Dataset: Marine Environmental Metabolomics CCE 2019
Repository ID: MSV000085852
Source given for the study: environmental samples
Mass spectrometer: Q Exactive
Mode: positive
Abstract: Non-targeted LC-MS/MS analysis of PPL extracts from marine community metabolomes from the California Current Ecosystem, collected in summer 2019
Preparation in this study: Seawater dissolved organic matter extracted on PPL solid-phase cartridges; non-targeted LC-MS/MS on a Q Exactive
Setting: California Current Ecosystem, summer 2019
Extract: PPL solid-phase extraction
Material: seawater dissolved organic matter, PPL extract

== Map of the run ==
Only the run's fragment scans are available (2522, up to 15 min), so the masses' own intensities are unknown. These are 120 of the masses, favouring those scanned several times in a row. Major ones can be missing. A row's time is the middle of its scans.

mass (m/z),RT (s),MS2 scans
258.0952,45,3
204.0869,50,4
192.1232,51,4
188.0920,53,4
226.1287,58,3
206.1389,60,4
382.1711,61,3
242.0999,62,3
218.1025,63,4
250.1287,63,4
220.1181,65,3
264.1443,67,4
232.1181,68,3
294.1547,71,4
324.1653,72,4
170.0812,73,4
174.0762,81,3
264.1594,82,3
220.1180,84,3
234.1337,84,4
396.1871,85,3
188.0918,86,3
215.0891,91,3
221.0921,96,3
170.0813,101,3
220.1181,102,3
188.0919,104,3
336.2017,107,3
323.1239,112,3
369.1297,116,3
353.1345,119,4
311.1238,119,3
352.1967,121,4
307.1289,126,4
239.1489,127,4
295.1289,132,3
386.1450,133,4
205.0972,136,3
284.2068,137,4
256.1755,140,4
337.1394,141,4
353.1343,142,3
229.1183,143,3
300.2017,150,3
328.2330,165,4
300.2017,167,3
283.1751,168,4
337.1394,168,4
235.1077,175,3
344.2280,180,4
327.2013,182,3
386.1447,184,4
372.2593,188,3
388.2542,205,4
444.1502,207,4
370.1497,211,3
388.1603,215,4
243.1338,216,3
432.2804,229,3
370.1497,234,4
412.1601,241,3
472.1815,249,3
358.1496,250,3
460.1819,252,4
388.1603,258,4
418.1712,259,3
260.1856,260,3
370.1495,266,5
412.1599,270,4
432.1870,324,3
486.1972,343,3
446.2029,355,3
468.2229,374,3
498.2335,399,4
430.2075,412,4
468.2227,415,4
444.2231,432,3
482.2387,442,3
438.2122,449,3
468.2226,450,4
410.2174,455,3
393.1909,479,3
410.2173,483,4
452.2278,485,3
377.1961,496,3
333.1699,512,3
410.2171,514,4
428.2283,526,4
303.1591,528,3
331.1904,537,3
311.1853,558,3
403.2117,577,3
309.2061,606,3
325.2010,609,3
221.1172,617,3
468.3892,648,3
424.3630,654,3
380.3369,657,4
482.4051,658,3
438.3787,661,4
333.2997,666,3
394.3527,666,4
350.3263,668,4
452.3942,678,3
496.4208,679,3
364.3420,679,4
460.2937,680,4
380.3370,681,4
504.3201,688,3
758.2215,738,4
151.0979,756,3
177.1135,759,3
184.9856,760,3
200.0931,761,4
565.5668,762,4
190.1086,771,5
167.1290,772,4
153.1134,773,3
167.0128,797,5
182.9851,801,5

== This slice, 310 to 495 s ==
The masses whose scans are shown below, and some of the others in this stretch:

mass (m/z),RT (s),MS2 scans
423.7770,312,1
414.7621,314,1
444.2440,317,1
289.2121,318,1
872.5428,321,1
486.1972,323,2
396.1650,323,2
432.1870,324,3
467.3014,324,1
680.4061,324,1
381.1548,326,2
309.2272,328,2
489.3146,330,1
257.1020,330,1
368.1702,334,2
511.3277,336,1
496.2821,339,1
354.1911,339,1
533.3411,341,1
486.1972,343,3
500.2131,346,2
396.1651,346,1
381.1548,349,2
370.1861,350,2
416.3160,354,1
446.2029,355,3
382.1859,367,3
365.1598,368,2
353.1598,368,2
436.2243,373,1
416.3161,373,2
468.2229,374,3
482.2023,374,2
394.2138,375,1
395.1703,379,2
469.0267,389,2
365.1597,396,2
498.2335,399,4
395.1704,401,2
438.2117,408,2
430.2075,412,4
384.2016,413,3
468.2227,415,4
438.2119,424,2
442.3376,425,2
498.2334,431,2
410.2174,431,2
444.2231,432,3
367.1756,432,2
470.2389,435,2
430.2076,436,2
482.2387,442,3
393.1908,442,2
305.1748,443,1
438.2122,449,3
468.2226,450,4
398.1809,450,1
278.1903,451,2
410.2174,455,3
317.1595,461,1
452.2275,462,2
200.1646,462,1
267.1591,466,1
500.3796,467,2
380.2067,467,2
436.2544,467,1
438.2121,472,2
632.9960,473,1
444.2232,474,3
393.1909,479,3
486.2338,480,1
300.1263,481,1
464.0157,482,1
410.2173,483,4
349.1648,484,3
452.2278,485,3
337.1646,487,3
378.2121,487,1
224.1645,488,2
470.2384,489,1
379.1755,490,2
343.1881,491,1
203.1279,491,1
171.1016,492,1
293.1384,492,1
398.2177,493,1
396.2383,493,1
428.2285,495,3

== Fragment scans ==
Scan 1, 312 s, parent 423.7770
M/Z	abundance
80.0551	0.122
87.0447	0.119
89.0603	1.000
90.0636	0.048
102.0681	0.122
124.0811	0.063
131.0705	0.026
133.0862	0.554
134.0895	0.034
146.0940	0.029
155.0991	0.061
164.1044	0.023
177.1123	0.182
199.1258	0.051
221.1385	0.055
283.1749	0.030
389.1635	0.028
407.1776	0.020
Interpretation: Fragments with one fitting formula: 133.0862 C6H13O3+, 89.0603 C4H9O2+, 87.0447 C4H7O2+.

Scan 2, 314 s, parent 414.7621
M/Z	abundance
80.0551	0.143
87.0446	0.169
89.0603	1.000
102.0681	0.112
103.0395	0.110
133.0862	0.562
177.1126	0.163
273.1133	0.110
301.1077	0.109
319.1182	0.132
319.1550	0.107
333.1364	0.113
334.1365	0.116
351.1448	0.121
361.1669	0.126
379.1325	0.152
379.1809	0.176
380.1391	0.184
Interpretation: Fragments with one fitting formula: 133.0862 C6H13O3+, 103.0395 C4H7O3+, 89.0603 C4H9O2+, 87.0446 C4H7O2+.

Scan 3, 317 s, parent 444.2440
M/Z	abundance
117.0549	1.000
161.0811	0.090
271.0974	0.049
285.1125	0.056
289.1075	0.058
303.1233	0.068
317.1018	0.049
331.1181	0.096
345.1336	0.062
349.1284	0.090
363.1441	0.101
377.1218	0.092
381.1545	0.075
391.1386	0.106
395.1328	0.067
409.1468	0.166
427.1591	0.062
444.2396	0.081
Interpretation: Tentatively COC(=O)COCCOCCOCCOCCOCCOCCOCC(=O)OC or a related isomer (C18H34O11, [M+NH4]+). Likely class: Carboxylic acids and derivatives.
Assigned peaks:
  m/z 161.0811 C7H13O4+
  m/z 117.0549 C5H9O3+
Chance of each structure for C18H34O11 [M+NH4]+:
  COC(=O)COCCOCCOCCOCCOCCOCCOCC(=O)OC, p=0.34
  O=C(O)CCOCCOCCOCCOCCOCCOCCOCCC(=O)O, p=0.04
  other, p=0.62

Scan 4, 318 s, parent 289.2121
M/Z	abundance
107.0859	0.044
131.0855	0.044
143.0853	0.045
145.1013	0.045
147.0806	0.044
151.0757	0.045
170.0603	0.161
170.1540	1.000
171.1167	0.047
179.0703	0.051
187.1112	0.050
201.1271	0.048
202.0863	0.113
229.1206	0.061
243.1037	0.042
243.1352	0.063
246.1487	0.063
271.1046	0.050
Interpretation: Tentatively 2-[2-hydroxyethyl-[2-(octanoylamino)ethyl]amino]acetic acid, CCCCCCCC(=O)NCCN(CCO)CC(=O)O or a related isomer (C14H28N2O4, [M+H]+).
Assigned peaks:
  m/z 171.1167 C13H15+
  m/z 170.1540 C10H20NO+
  m/z 151.0757 C9H11O2+
  m/z 147.0806 C10H11O+
  m/z 145.1013 C11H13+
  m/z 143.0853 C11H11+
  m/z 131.0855 C10H11+
  m/z 107.0859 C8H11+
Chance of each structure for C14H28N2O4 [M+H]+:
  2-[2-hydroxyethyl-[2-(octanoylamino)ethyl]amino]acetic acid, CCCCCCCC(=O)NCCN(CCO)CC(=O)O, p=0.29
  other, p=0.71

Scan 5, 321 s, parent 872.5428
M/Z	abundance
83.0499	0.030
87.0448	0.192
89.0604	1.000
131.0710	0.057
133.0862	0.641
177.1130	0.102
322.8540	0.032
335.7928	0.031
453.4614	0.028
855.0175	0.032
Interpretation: Likely OCCOCCOCCOCCOCCOCCOCCOCCOCCOCCOCCOCCOCCOCCOCCOCCOCCOCCOCCO (C38H78O20, [M+NH4]+). Likely class: Organooxygen compounds.
Assigned peaks:
  m/z 177.1130 C8H17O4+ (*CCOCCOCCOCCO)
  m/z 133.0862 C6H13O3+ (*CCOCCOCCO)
  m/z 131.0710 C6H11O3+
  m/z 89.0604 C4H9O2+ (*CCOCCO)
  m/z 87.0448 C4H7O2+
Chance of each structure for C38H78O20 [M+NH4]+:
  OCCOCCOCCOCCOCCOCCOCCOCCOCCOCCOCCOCCOCCOCCOCCOCCOCCOCCOCCO, p=0.73
  other, p=0.27

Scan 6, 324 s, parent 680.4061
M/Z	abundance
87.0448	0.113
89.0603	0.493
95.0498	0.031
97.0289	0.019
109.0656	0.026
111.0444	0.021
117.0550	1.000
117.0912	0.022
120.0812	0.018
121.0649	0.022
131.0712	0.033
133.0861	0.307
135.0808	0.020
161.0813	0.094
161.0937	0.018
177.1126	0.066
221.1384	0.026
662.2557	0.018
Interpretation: Tentatively COC(=O)COCCOCCOCCOCCOCCOCCOCCOCCOCCOCCOCCOCCOCCO (C29H58O16, [M+NH4]+). Likely class: Carboxylic acids and derivatives.
Assigned peaks:
  m/z 177.1126 C8H17O4+
  m/z 161.0813 C7H13O4+
  m/z 133.0861 C6H13O3+
  m/z 117.0550 C5H9O3+
  m/z 89.0603 C4H9O2+
  m/z 87.0448 C4H7O2+
Chance of each structure for C29H58O16 [M+NH4]+:
  COC(=O)COCCOCCOCCOCCOCCOCCOCCOCCOCCOCCOCCOCCOCCO, p=0.67
  O=C(O)CCOCCOCCOCCOCCOCCOCCOCCOCCOCCOCCOCCOCCOCCO, p=0.03
  other, p=0.30

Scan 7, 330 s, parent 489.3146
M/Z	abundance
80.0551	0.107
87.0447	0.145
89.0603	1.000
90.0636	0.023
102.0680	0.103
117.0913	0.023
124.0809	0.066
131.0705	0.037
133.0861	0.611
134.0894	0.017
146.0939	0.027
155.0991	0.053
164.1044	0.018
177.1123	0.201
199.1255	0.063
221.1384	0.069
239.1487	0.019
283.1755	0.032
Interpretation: Fragments with one fitting formula: 133.0861 C6H13O3+, 89.0603 C4H9O2+, 87.0447 C4H7O2+.

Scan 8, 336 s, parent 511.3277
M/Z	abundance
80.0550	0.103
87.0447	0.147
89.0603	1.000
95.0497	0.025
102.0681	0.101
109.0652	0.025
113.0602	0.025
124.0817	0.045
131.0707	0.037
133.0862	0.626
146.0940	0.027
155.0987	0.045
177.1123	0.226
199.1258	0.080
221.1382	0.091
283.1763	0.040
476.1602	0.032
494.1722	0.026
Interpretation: Fragments with one fitting formula: 133.0862 C6H13O3+, 89.0603 C4H9O2+, 87.0447 C4H7O2+. Ranked ion formulas (unconfirmed): C28H47O8+ 0.19.

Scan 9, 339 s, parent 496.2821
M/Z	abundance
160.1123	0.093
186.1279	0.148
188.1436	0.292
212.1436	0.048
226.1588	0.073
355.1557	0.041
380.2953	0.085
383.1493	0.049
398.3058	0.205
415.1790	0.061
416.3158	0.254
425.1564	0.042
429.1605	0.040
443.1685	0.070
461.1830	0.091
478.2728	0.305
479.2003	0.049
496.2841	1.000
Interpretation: Losses from the precursor: H2O to 478.2728, HPO3 to 416.3158, H3PO4 to 398.3058. Ranked ion formulas (unconfirmed): C26H43NO6P+ 0.86. Assuming C26H43NO6P+: fragment formulas: 478.2728 C26H41NO5P+, 416.3158 C26H42NO3+, 398.3058 C26H40NO2+, 226.1588 C16H20N+, 212.1436 C15H18N+, 188.1436 C13H18N+, 186.1279 C13H16N+, 160.1123 C11H14N+.

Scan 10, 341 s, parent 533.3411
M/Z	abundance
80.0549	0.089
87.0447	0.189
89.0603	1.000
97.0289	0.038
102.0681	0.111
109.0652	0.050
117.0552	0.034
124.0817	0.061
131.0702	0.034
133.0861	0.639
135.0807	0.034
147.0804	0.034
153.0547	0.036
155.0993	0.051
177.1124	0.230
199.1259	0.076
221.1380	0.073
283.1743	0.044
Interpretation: Fragments with one fitting formula: 133.0861 C6H13O3+, 89.0603 C4H9O2+, 87.0447 C4H7O2+.

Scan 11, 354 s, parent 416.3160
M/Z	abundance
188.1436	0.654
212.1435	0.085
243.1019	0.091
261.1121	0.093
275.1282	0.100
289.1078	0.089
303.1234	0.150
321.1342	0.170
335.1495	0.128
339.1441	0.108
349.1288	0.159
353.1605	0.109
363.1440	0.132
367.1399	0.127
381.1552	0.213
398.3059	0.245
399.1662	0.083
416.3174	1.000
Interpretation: Composition C26H42NO3+; not identified further.

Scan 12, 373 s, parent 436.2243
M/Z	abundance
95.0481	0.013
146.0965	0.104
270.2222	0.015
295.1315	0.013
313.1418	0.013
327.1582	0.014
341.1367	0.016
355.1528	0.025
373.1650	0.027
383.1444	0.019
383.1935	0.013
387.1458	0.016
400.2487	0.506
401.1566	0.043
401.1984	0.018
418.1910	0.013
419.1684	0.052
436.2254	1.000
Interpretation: Losses from the precursor: HCl to 400.2487. Fragments with one fitting formula: 146.0965 C10H12N+.

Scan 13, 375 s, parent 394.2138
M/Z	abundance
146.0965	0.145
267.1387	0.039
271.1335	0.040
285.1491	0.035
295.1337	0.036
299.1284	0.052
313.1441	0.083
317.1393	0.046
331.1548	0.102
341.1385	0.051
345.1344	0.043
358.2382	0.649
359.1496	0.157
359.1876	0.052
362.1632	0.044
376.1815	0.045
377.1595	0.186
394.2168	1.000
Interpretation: Losses from the precursor: HCl to 358.2382. Fragments with one fitting formula: 146.0965 C10H12N+.

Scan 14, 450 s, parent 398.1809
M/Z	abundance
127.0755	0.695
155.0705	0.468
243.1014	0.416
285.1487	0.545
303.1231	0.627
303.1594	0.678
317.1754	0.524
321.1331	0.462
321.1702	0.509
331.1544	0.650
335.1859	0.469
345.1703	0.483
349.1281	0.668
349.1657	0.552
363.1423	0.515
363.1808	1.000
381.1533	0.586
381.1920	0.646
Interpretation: Composition C19H28NO8+; not identified further.
Assigned peaks:
  m/z 349.1281 C18H21O7+
  m/z 321.1702 C18H25O5+
  m/z 303.1594 C18H23O4+
  m/z 303.1231 C17H19O5+
  m/z 285.1487 C18H21O3+
  m/z 155.0705 C8H11O3+
  m/z 127.0755 C7H11O2+

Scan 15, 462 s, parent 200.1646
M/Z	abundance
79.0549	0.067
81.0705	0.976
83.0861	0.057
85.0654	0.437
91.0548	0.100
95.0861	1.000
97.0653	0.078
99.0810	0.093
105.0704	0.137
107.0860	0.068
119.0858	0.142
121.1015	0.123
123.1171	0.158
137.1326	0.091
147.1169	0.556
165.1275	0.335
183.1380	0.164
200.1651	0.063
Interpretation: Composition C11H22NO2+; not identified further.
Assigned peaks:
  m/z 200.1651 C11H22NO2+ (precursor)
  m/z 183.1380 C11H19O2+
  m/z 165.1275 C11H17O+
  m/z 147.1169 C11H15+
  m/z 137.1326 C10H17+
  m/z 123.1171 C9H15+
  m/z 121.1015 C9H13+
  m/z 119.0858 C9H11+
  m/z 107.0860 C8H11+
  m/z 105.0704 C8H9+
  m/z 99.0810 C6H11O+
  m/z 97.0653 C6H9O+
  m/z 95.0861 C7H11+
  m/z 91.0548 C7H7+
  m/z 85.0654 C5H9O+
  m/z 83.0861 C6H11+
  m/z 81.0705 C6H9+
  m/z 79.0549 C6H7+

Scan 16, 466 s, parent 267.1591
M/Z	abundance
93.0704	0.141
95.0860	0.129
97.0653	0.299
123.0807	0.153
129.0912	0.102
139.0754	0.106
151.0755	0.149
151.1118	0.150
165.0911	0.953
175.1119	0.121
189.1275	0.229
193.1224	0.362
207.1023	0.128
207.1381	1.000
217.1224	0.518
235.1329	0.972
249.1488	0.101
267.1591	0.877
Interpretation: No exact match. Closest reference: Methyl jasmonate, CCC=CCC1C(=O)CCC1CC(=O)OC ([M+H]+ 225.1485), shifted by +42.0106 (+C2H2O). Ion C15H23O4+, neutral C15H22O4. The scaffold is a hypothesis.
Assigned peaks:
  m/z 267.1591 C15H23O4+ (precursor)
  m/z 249.1488 C15H21O3+
  m/z 235.1329 C14H19O3+
  m/z 217.1224 C14H17O2+
  m/z 207.1381 C13H19O2+
  m/z 207.1023 C12H15O3+
  m/z 193.1224 C12H17O2+
  m/z 189.1275 C13H17O+
  m/z 175.1119 C12H15O+
  m/z 165.0911 C10H13O2+
  m/z 151.1118 C10H15O+
  m/z 151.0755 C9H11O2+
  m/z 139.0754 C8H11O2+
  m/z 123.0807 C8H11O+
  m/z 97.0653 C6H9O+
  m/z 95.0860 C7H11+
  m/z 93.0704 C7H9+

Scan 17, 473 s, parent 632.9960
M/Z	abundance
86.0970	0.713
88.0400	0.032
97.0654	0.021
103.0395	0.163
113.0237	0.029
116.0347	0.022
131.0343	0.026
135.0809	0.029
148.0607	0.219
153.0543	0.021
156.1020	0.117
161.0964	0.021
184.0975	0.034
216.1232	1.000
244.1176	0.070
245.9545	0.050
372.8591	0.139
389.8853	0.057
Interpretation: Fragments with one fitting formula: 156.1020 C8H14NO2+, 148.0607 C5H10NO4+, 103.0395 C4H7O3+, 86.0970 C5H12N+.

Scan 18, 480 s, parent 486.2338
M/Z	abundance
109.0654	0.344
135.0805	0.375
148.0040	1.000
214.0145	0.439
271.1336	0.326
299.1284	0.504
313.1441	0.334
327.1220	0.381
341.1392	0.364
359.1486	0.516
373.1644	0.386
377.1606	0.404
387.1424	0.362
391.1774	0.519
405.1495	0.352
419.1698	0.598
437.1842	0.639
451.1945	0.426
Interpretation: Composition C23H36NO10+; not identified further.
Assigned peaks:
  m/z 391.1774 C21H27O7+
  m/z 377.1606 C20H25O7+
  m/z 341.1392 C20H21O5+
  m/z 135.0805 C9H11O+
  m/z 109.0654 C7H9O+

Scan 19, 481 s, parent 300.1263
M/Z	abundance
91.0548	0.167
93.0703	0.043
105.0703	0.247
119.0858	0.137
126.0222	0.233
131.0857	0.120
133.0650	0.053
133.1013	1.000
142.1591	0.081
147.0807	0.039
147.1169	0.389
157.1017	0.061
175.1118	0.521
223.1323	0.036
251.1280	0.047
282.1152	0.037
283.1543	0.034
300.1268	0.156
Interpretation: Ranked ion formulas (unconfirmed): C14H22NO4S+ 0.56. The first would be C14H21NO4S as [M+H]+. Assuming C14H22NO4S+: fragments: 251.1280 C14H19O4+, 175.1118 C12H15O+, 157.1017 C12H13+, 147.1169 C11H15+, 133.1013 C10H13+, 133.0650 C9H9O+, 131.0857 C10H11+, 126.0222 C2H8NO3S+, 119.0858 C9H11+, 105.0703 C8H9+, 93.0703 C7H9+, 91.0548 C7H7+.

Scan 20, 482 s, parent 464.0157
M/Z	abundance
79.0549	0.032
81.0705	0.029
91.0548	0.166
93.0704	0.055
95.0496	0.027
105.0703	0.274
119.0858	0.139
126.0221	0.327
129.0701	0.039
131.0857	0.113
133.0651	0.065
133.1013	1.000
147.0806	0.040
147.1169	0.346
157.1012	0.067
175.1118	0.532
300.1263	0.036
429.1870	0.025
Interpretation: Fragments with one fitting formula: 157.1012 C12H13+, 147.1169 C11H15+, 133.1013 C10H13+, 131.0857 C10H11+, 119.0858 C9H11+, 105.0703 C8H9+, 93.0704 C7H9+, 91.0548 C7H7+.

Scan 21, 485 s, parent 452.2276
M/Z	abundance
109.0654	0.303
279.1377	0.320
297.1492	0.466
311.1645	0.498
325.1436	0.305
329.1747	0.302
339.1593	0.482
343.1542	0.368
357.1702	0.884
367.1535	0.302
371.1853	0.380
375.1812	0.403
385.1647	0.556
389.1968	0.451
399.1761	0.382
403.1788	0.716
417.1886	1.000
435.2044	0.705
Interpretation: C23H34NO8+; most likely C23H30O8 as [M+NH4]+. No structure assigned. Likely class: Prenol lipids. This scan alone may not settle the call.
Assigned peaks:
  m/z 389.1968 C22H29O6+
  m/z 385.1647 C22H25O6+
  m/z 375.1812 C21H27O6+
  m/z 371.1853 C22H27O5+
  m/z 357.1702 C21H25O5+
  m/z 343.1542 C20H23O5+
  m/z 339.1593 C21H23O4+
  m/z 329.1747 C20H25O4+
  m/z 325.1436 C20H21O4+
  m/z 311.1645 C20H23O3+
  m/z 109.0654 C7H9O+

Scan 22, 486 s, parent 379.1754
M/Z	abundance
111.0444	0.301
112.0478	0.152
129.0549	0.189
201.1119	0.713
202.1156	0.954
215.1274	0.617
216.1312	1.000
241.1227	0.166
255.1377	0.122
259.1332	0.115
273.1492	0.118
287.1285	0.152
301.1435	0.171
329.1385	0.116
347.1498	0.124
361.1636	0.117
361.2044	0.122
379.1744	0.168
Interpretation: C20H27O7+; most likely C20H26O7 as [M+H]+. No structure assigned.

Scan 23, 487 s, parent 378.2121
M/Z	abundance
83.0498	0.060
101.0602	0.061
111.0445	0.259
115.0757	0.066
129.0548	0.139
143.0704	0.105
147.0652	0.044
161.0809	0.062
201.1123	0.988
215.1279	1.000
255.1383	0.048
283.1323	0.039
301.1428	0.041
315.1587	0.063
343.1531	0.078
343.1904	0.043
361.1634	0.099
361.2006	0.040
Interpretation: C17H32NO8+; most likely C17H28O8 as [M+NH4]+. No structure assigned. Likely class: Carboxylic acids and derivatives.
Assigned peaks:
  m/z 215.1279 C11H19O4+
  m/z 201.1123 C10H17O4+
  m/z 161.0809 C7H13O4+
  m/z 147.0652 C6H11O4+
  m/z 143.0704 C7H11O3+
  m/z 129.0548 C6H9O3+
  m/z 115.0757 C6H11O2+
  m/z 111.0445 C6H7O2+
  m/z 101.0602 C5H9O2+
  m/z 83.0498 C5H7O+

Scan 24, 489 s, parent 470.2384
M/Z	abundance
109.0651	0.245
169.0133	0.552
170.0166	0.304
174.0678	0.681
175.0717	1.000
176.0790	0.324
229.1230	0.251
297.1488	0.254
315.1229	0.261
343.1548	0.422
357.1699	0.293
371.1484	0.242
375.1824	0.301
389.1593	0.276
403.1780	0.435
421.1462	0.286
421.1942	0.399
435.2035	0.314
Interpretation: C23H36NO9+; most likely C23H32O9 as [M+NH4]+. No structure assigned.

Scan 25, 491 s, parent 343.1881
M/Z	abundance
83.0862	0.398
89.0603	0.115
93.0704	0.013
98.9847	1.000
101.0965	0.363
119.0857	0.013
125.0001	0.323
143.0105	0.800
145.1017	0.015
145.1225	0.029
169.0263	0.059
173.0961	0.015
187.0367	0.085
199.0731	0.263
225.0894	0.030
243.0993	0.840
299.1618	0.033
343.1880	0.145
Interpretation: Tentatively bis(2-butoxyethyl) 2-hydroxyethyl phosphate, CCCCOCCOP(=O)(OCCO)OCCOCCCC (C14H31O7P, [M+H]+). Likely class: Organic phosphoric acids and derivatives.
Assigned peaks:
  m/z 343.1880 C14H32O7P+ (precursor)
  m/z 243.0993 C8H20O6P+
  m/z 199.0731 C6H16O5P+
  m/z 187.0367 C4H12O6P+
  m/z 169.0263 C4H10O5P+
  m/z 143.0105 C2H8O5P+
  m/z 125.0001 C2H6O4P+
  m/z 101.0965 C6H13O+
  m/z 98.9847 H4O4P+
  m/z 89.0603 C4H9O2+
  m/z 83.0862 C6H11+
Chance of each structure for C14H31O7P [M+H]+:
  bis(2-butoxyethyl) 2-hydroxyethyl phosphate, CCCCOCCOP(=O)(OCCO)OCCOCCCC, p=0.63
  CCCCOCCOCCOP(=O)(O)OCCOCCCC (in silico), p=0.05
  other, p=0.32

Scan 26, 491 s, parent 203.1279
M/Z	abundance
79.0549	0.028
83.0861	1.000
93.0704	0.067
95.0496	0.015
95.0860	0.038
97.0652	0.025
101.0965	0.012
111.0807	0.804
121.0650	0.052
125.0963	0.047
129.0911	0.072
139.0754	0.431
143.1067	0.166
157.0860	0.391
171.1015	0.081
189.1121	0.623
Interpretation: C10H19O4+; most likely C10H18O4 as [M+H]+. No structure assigned. Likely class: Fatty Acyls.
Assigned peaks:
  m/z 189.1121 C9H17O4+
  m/z 171.1015 C9H15O3+
  m/z 157.0860 C8H13O3+
  m/z 143.1067 C8H15O2+
  m/z 139.0754 C8H11O2+
  m/z 129.0911 C7H13O2+
  m/z 125.0963 C8H13O+
  m/z 121.0650 C8H9O+
  m/z 111.0807 C7H11O+
  m/z 93.0704 C7H9+
  m/z 83.0861 C6H11+
Chance of each structure for C10H18O4 [M+H]+:
  8-ethoxy-8-oxooctanoic acid, CCOC(=O)CCCCCCC(=O)O, p=0.18
  Dimethyl suberate, COC(=O)CCCCCCC(=O)OC, p=0.13
  Sebacic acid, O=C(O)CCCCCCCCC(=O)O, p=0.09
  COC(=O)CCCCCCCC(=O)O, p=0.08
  other, p=0.52

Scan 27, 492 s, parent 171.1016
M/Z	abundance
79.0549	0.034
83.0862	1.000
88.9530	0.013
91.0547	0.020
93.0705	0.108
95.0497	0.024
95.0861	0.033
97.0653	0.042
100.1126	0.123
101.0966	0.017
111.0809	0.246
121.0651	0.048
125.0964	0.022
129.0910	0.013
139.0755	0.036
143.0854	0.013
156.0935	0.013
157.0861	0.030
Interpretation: C9H15O3+; most likely C9H14O3 as [M+H]+. No structure assigned. Likely class: Lactones.
Assigned peaks:
  m/z 121.0651 C8H9O+
  m/z 111.0809 C7H11O+
  m/z 97.0653 C6H9O+
  m/z 93.0705 C7H9+
  m/z 83.0862 C6H11+

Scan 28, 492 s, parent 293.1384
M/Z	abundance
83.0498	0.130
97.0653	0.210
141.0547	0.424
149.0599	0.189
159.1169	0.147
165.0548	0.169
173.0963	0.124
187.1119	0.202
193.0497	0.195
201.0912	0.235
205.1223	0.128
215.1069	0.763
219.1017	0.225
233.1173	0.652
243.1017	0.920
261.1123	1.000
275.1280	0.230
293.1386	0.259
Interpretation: Composition C16H21O5+; not identified further.
Assigned peaks:
  m/z 293.1386 C16H21O5+ (precursor)
  m/z 275.1280 C16H19O4+
  m/z 261.1123 C15H17O4+
  m/z 243.1017 C15H15O3+
  m/z 233.1173 C14H17O3+
  m/z 219.1017 C13H15O3+
  m/z 215.1069 C14H15O2+
  m/z 205.1223 C13H17O2+
  m/z 201.0912 C13H13O2+
  m/z 193.0497 C10H9O4+
  m/z 187.1119 C13H15O+
  m/z 173.0963 C12H13O+
  m/z 165.0548 C9H9O3+
  m/z 159.1169 C12H15+
  m/z 149.0599 C9H9O2+
  m/z 141.0547 C7H9O3+
  m/z 97.0653 C6H9O+
  m/z 83.0498 C5H7O+

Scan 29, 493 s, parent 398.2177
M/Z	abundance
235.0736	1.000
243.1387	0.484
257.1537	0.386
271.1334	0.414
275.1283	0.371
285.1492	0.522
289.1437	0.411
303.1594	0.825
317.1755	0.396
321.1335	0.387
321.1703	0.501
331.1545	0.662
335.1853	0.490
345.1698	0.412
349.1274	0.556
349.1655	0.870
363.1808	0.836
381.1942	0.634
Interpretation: C20H32NO7+; most likely C20H28O7 as [M+NH4]+. No structure assigned.
Assigned peaks:
  m/z 363.1808 C20H27O6+
  m/z 349.1655 C19H25O6+
  m/z 345.1698 C20H25O5+
  m/z 335.1853 C19H27O5+
  m/z 331.1545 C19H23O5+
  m/z 321.1703 C18H25O5+
  m/z 321.1335 C17H21O6+
  m/z 317.1755 C19H25O4+
  m/z 303.1594 C18H23O4+
  m/z 289.1437 C17H21O4+
  m/z 285.1492 C18H21O3+
  m/z 271.1334 C17H19O3+
  m/z 257.1537 C17H21O2+

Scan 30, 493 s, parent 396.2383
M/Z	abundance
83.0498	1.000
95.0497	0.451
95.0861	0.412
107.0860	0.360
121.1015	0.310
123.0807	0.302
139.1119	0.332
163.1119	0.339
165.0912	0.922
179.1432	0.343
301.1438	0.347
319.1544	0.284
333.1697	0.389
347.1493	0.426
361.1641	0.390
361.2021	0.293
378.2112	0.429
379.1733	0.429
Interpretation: Composition C21H34NO6+; not identified further.
Assigned peaks:
  m/z 361.2021 C21H29O5+
  m/z 333.1697 C19H25O5+
  m/z 319.1544 C18H23O5+
  m/z 301.1438 C18H21O4+
  m/z 179.1432 C12H19O+
  m/z 165.0912 C10H13O2+
  m/z 163.1119 C11H15O+
  m/z 139.1119 C9H15O+
  m/z 123.0807 C8H11O+
  m/z 121.1015 C9H13+
  m/z 107.0860 C8H11+
  m/z 95.0861 C7H11+
  m/z 95.0497 C6H7O+
  m/z 83.0498 C5H7O+

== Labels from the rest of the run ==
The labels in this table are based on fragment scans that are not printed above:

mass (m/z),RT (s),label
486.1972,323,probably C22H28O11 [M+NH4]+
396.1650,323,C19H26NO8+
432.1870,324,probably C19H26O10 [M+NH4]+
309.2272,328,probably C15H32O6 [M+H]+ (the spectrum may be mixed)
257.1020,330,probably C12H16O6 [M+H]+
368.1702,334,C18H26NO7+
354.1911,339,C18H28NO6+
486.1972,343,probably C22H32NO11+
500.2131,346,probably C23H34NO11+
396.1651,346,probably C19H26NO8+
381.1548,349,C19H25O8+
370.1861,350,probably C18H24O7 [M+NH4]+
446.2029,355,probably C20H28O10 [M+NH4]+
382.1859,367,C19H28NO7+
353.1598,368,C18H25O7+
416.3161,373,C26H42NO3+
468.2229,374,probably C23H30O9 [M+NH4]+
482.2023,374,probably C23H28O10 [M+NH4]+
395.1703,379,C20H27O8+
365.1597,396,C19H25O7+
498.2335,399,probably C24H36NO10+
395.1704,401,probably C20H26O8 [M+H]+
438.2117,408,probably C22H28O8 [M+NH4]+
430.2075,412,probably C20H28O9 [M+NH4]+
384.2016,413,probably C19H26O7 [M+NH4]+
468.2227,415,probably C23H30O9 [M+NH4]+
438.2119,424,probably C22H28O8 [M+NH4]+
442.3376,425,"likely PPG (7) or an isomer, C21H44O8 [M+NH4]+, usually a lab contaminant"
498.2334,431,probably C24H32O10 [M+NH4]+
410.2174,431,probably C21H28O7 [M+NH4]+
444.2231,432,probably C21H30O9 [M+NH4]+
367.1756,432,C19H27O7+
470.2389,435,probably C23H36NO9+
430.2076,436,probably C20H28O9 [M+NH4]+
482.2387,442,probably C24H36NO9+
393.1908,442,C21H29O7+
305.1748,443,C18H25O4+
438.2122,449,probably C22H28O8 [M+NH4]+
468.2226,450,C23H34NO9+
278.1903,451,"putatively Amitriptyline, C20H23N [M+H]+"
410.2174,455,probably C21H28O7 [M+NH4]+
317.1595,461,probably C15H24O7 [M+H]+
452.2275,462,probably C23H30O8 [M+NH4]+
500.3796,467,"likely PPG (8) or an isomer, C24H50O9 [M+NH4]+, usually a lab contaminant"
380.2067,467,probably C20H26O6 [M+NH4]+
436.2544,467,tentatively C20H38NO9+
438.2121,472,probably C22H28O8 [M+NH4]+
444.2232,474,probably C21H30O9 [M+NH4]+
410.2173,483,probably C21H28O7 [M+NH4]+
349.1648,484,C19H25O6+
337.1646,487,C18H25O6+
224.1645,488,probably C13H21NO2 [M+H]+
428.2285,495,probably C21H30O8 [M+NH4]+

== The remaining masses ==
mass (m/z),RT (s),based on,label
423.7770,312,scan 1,unknown
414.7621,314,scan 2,unknown
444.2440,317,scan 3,"tentatively COC(=O)COCCOCCOCCOCCOCCOCCOCC(=O)OC or an isomer, C18H34O11 [M+NH4]+, usually a lab contaminant"
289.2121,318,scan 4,"tentatively 2-[2-hydroxyethyl-[2-(octanoylamino)ethyl]amino]acetic acid or an isomer, C14H28N2O4 [M+H]+, usually a lab contaminant"
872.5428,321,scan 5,"likely OCCOCCOCCOCCOCCOCCOCCOCCOCCOCCOCCOCCOCCOCCOCCOCCOCCOCCOCCO, C38H78O20 [M+NH4]+, usually a lab contaminant"
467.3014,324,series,"likely an ethoxylated polymer, one of a series with steps of C2H4O"
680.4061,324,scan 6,"tentatively COC(=O)COCCOCCOCCOCCOCCOCCOCCOCCOCCOCCOCCOCCOCCO, C29H58O16 [M+NH4]+, usually a lab contaminant"
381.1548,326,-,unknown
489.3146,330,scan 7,unknown
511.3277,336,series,"likely an ethoxylated polymer, one of a series with steps of C2H4O"
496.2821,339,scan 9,unknown
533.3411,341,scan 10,unknown
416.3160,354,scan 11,probably C26H42NO3+
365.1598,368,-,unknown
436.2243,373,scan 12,unknown
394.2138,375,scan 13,unknown
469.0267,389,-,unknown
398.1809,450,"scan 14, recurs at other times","C19H28NO8+ (perhaps background, or a peak's tail)"
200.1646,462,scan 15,C11H22NO2+
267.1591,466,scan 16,probably C15H22O4 [M+H]+
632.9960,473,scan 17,unknown
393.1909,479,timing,probably [M+H]+ of the molecule that gives 410.2173 (C21H28O7)
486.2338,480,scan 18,C23H36NO10+
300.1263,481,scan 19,unknown
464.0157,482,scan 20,unknown
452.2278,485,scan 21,probably C23H30O8 [M+NH4]+
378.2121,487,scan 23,probably C17H28O8 [M+NH4]+
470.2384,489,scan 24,probably C23H32O9 [M+NH4]+
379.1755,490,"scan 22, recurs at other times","probably C20H26O7 [M+H]+ (perhaps background, or a peak's tail)"
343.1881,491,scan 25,"tentatively bis(2-butoxyethyl) 2-hydroxyethyl phosphate, C14H31O7P [M+H]+, usually a lab contaminant"
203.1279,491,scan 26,probably C10H18O4 [M+H]+
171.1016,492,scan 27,probably C9H14O3 [M+H]+
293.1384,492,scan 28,C16H21O5+
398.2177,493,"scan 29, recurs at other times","probably C20H28O7 [M+NH4]+ (perhaps background, or a peak's tail)"
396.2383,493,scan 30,C21H34NO6+

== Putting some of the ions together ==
- At 483 s, 2 masses probably come from one molecule, C21H28O7: 410.2173 [M+NH4]+ and 393.1909 [M+H]+.